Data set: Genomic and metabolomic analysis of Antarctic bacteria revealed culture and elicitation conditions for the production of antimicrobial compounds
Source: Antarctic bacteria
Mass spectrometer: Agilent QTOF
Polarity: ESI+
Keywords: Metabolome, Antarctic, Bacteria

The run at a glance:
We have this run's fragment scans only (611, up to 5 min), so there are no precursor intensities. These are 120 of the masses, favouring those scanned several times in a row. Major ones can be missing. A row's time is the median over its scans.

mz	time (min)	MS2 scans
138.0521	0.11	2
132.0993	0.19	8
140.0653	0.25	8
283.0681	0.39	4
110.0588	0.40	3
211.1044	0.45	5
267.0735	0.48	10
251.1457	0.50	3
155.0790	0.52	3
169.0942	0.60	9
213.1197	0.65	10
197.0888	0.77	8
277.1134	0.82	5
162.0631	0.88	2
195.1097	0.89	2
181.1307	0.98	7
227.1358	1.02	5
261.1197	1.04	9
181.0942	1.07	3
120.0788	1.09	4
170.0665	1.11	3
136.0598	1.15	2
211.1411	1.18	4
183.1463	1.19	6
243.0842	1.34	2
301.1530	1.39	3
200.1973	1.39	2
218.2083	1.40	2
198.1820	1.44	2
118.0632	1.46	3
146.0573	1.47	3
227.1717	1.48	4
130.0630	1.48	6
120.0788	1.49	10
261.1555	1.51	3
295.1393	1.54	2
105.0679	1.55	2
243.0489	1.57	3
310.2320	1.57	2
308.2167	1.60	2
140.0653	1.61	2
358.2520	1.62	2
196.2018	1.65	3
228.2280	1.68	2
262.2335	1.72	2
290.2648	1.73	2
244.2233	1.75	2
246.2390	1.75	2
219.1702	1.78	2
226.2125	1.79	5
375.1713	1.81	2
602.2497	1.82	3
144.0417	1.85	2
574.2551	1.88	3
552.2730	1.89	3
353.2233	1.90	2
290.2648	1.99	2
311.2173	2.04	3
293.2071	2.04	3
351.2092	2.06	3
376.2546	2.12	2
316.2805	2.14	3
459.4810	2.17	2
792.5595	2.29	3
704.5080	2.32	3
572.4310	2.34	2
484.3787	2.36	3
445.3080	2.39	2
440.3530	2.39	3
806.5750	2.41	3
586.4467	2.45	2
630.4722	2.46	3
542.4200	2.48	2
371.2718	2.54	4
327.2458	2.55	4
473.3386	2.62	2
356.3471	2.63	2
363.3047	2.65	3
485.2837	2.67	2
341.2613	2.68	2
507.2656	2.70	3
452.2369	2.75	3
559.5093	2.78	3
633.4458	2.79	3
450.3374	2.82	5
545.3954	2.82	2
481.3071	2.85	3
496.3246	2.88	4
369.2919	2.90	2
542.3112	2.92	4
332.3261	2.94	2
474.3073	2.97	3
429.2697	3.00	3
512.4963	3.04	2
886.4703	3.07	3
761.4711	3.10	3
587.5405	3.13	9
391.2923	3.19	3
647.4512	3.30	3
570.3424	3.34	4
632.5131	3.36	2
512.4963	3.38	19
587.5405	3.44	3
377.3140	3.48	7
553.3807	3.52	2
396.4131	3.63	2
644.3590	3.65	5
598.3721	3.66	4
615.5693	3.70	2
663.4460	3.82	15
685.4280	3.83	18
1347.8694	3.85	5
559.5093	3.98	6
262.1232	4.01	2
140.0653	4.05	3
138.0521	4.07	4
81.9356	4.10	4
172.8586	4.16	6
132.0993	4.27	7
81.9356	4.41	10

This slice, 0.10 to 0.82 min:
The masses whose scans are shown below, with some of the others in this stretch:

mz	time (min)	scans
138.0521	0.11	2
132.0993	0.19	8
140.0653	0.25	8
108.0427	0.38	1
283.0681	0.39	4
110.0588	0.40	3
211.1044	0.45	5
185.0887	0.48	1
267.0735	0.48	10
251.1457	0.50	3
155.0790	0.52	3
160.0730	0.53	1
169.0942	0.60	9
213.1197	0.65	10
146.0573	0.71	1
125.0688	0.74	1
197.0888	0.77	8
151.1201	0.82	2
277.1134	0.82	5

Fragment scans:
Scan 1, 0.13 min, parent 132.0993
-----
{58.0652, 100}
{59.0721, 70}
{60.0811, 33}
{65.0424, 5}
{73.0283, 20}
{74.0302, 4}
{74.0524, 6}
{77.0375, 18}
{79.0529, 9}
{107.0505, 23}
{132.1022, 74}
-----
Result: Fragments with one fitting formula: 60.0811 C3H10N+, 58.0652 C3H8N+. No formula scored well. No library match.

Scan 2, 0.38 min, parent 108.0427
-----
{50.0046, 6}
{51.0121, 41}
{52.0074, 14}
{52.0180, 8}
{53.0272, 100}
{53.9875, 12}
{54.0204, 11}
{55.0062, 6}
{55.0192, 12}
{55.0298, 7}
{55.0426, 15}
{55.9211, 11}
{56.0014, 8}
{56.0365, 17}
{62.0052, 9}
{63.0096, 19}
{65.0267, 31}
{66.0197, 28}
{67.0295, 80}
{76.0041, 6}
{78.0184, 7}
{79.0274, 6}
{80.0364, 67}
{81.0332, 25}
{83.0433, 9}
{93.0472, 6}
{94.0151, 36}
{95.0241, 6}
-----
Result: Fragments with one fitting formula: 67.0295 C3H3N2+, 55.0298 C2H3N2+, 55.0192 C3H3O+. No formula scored well. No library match.

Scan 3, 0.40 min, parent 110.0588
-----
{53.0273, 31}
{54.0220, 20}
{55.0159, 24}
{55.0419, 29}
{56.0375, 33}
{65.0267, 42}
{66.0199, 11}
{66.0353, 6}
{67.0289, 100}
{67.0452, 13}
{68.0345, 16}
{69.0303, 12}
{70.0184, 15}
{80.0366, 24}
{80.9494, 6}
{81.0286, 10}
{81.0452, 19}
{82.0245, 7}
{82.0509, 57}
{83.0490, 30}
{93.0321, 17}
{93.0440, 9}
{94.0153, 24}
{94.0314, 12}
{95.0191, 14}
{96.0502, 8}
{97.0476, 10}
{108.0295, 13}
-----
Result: The ion is C6H8NO+. This scan alone may not settle the call.

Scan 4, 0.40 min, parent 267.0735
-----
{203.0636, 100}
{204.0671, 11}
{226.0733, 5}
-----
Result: Best ion formula, uncertain: C10H16N2NaO3S+. This scan alone may not settle the call.

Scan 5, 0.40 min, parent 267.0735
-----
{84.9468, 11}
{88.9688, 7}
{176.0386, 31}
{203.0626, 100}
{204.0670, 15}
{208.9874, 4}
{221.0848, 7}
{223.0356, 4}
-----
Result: Best ion formula, uncertain: C10H16N2NaO3S+. This scan alone may not settle the call.
Peak formulas, by exact mass:
  203.0626: C9H12N2NaS+
  176.0386: C6H10NO3S+
  88.9688: C2HO2S+
Candidates for C10H16N2O3S [M+Na]+, with the chance of each:
  0.22 Cyclo(L-Pro-OMet), C[S+]([O-])CCC1NC(=O)C2CCCN2C1=O
  0.78 none of these

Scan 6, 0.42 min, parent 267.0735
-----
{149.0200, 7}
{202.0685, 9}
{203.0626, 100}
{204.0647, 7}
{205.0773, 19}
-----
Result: Best ion formula, uncertain: C10H16N2NaO3S+. This scan alone may not settle the call.
Peak formulas, by exact mass:
  205.0773: C9H14N2NaS+
  203.0626: C9H12N2NaS+
  149.0200: C6H6NaO3+
Candidates for C10H16N2O3S [M+Na]+, with the chance of each:
  0.22 Cyclo(L-Pro-OMet), C[S+]([O-])CCC1NC(=O)C2CCCN2C1=O
  0.78 none of these

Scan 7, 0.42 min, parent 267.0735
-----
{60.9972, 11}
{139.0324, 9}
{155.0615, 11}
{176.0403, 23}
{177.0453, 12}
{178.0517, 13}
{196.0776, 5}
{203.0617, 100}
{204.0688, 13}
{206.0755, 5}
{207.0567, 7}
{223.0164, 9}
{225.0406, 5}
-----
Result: Best ion formula, uncertain: C10H16N2NaO3S+. This scan alone may not settle the call.
Peak formulas, by exact mass:
  207.0567: C8H12N2NaOS+
  204.0688: C8H14NO3S+
  203.0617: C9H12N2NaS+
  178.0517: C6H12NO3S+
  177.0453: C7H10N2NaS+
  139.0324: C6H7N2S+
Candidates for C10H16N2O3S [M+Na]+, with the chance of each:
  0.22 Cyclo(L-Pro-OMet), C[S+]([O-])CCC1NC(=O)C2CCCN2C1=O
  0.78 none of these

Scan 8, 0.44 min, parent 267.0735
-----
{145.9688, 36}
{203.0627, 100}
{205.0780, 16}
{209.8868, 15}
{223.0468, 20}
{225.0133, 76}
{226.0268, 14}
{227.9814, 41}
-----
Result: Best ion formula, uncertain: C10H16N2NaO3S+. This scan alone may not settle the call.

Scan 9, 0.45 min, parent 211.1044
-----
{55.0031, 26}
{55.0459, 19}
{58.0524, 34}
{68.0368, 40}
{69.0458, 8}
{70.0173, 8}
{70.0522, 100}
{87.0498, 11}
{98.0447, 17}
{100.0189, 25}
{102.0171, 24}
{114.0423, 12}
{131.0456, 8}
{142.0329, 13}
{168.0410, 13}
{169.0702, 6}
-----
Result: Fragments with one fitting formula: 102.0171 C3H4NO3+, 69.0458 C3H5N2+. No formula scored well. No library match.

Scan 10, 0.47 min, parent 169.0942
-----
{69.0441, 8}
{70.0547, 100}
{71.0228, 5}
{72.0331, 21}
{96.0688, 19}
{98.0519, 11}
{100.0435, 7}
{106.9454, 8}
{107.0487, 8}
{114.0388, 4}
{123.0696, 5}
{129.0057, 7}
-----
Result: Best ion formula, uncertain: C6H14N2NaO2+. Another ion of the same compound would help confirm this. Some main peaks are unassigned, so the spectrum may be mixed.

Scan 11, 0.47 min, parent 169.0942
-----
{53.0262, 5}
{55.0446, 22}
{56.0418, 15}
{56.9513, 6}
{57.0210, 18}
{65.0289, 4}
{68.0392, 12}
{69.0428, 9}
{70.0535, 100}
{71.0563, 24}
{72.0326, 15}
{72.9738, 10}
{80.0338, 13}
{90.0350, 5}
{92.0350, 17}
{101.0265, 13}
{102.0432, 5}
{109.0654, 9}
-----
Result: Best ion formula, uncertain: C6H14N2NaO2+. Another ion of the same compound would help confirm this.

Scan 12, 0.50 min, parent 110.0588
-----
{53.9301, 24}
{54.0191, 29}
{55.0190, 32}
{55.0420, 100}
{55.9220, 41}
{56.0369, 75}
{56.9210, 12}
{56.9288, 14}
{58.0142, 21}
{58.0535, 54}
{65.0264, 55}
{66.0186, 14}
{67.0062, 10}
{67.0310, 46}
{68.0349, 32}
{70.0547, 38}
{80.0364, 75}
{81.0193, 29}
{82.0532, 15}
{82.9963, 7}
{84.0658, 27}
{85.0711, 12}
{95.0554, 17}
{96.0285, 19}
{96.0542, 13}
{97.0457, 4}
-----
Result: The ion is C6H8NO+. This scan alone may not settle the call. Some main peaks are unassigned, so the spectrum may be mixed.

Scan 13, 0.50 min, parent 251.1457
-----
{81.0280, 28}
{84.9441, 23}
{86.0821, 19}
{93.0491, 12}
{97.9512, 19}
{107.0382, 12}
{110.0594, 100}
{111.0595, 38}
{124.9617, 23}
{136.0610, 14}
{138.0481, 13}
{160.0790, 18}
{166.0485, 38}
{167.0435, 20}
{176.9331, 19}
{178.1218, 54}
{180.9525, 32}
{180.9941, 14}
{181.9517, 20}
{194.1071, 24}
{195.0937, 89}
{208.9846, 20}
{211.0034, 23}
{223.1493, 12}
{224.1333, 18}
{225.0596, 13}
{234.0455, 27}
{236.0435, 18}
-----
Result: Neutral losses: HCN to 224.1333, CO to 223.1493. No formula scored well. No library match.

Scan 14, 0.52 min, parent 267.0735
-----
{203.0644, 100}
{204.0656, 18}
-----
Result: Best ion formula, uncertain: C10H16N2NaO3S+. This scan alone may not settle the call.

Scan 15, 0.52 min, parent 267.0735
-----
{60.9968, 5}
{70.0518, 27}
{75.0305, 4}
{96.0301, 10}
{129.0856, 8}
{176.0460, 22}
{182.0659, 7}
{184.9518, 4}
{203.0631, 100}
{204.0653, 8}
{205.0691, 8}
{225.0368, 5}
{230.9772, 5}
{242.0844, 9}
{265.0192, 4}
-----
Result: Best ion formula, uncertain: C10H16N2NaO3S+. This scan alone may not settle the call.

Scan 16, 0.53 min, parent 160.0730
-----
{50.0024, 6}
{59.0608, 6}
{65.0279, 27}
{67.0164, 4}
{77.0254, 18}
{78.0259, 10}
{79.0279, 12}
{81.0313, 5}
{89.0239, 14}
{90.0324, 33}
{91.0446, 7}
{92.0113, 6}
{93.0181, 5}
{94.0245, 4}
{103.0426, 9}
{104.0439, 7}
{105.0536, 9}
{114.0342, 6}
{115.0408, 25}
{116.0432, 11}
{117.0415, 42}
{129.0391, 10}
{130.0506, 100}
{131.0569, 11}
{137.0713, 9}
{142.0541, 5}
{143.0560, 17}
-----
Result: Best ion formula, uncertain: C8H11NNaO+. Another ion of the same compound would help confirm this. Some main peaks are unassigned, so the spectrum may be mixed.

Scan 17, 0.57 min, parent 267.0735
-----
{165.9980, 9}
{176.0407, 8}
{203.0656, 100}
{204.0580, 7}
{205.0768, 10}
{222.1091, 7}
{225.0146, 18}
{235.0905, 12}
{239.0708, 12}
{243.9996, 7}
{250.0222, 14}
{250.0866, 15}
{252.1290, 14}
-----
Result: Best ion formula, uncertain: C10H16N2NaO3S+. This scan alone may not settle the call.
Peak formulas, by exact mass:
  205.0768: C9H14N2NaS+
  203.0656: C10H12NaO3+
Candidates for C10H16N2O3S [M+Na]+, with the chance of each:
  0.26 Cyclo(L-Pro-OMet), C[S+]([O-])CCC1NC(=O)C2CCCN2C1=O
  0.74 none of these

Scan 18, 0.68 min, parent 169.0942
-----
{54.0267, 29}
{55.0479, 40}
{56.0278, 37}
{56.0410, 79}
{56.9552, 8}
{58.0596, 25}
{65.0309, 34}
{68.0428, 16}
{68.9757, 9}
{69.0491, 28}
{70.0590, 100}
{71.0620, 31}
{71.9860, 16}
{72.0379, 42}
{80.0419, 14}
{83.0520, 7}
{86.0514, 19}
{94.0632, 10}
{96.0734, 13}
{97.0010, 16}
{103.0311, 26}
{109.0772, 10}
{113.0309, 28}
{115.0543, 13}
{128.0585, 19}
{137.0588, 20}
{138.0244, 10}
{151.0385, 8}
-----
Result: Neutral losses: C4H8 to 113.0309, C2H5NO2 to 94.0632. No formula scored well. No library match.

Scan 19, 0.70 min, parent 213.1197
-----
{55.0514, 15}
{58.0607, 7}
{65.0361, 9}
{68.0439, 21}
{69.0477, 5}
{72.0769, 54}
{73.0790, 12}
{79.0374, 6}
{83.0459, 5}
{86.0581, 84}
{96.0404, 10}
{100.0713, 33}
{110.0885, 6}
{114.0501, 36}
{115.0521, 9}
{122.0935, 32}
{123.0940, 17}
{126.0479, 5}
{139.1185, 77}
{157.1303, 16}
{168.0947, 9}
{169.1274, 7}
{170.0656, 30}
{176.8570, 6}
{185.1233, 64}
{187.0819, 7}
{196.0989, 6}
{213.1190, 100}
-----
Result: Neutral losses: C2H2O3 to 139.1185. Fragments with one fitting formula: 79.0374 C2H7O3+. No formula scored well. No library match.

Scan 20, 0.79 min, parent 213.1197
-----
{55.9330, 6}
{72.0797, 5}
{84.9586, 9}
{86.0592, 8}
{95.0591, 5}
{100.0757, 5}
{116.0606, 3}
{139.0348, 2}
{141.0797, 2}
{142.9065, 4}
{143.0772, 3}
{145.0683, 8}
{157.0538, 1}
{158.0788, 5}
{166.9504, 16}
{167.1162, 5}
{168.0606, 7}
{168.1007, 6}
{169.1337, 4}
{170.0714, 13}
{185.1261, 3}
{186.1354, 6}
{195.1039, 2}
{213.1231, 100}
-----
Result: Neutral losses: CO to 185.1261, C2H7N to 168.0606. Fragments with one fitting formula: 86.0592 C4H8NO+, 72.0797 C4H10N+. No formula scored well. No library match.

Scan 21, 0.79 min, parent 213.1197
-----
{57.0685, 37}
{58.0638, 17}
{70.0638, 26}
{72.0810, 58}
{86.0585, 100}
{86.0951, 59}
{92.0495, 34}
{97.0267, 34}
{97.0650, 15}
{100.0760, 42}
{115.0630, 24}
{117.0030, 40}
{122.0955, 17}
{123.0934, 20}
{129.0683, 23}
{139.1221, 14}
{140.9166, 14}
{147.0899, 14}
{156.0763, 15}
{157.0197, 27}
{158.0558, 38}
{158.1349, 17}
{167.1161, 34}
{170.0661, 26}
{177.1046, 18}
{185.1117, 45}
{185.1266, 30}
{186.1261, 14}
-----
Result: Fragments with one fitting formula: 86.0951 C5H12N+, 86.0585 C4H8NO+, 72.0810 C4H10N+, 70.0638 C4H8N+, 58.0638 C3H8N+, 57.0685 C4H9+. Possible markers: 86.0951 (leucine or isoleucine immonium), 70.0638 (proline immonium). No formula scored well. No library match.

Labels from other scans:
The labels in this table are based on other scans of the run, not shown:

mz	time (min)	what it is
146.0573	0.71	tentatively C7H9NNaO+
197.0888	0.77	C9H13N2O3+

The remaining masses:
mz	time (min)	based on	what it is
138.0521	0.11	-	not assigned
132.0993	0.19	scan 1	not assigned
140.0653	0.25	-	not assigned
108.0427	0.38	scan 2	not assigned
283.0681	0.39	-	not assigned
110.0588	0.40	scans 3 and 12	probably C6H8NO+
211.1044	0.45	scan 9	not assigned
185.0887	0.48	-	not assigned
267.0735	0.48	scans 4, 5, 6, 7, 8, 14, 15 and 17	tentatively C10H16N2NaO3S+
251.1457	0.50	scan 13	not assigned
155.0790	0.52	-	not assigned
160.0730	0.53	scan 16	tentatively C8H11NNaO+ (the spectrum may be mixed)
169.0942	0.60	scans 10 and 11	tentatively C6H14N2NaO2+ (the spectrum may be mixed)
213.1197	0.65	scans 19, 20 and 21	not assigned
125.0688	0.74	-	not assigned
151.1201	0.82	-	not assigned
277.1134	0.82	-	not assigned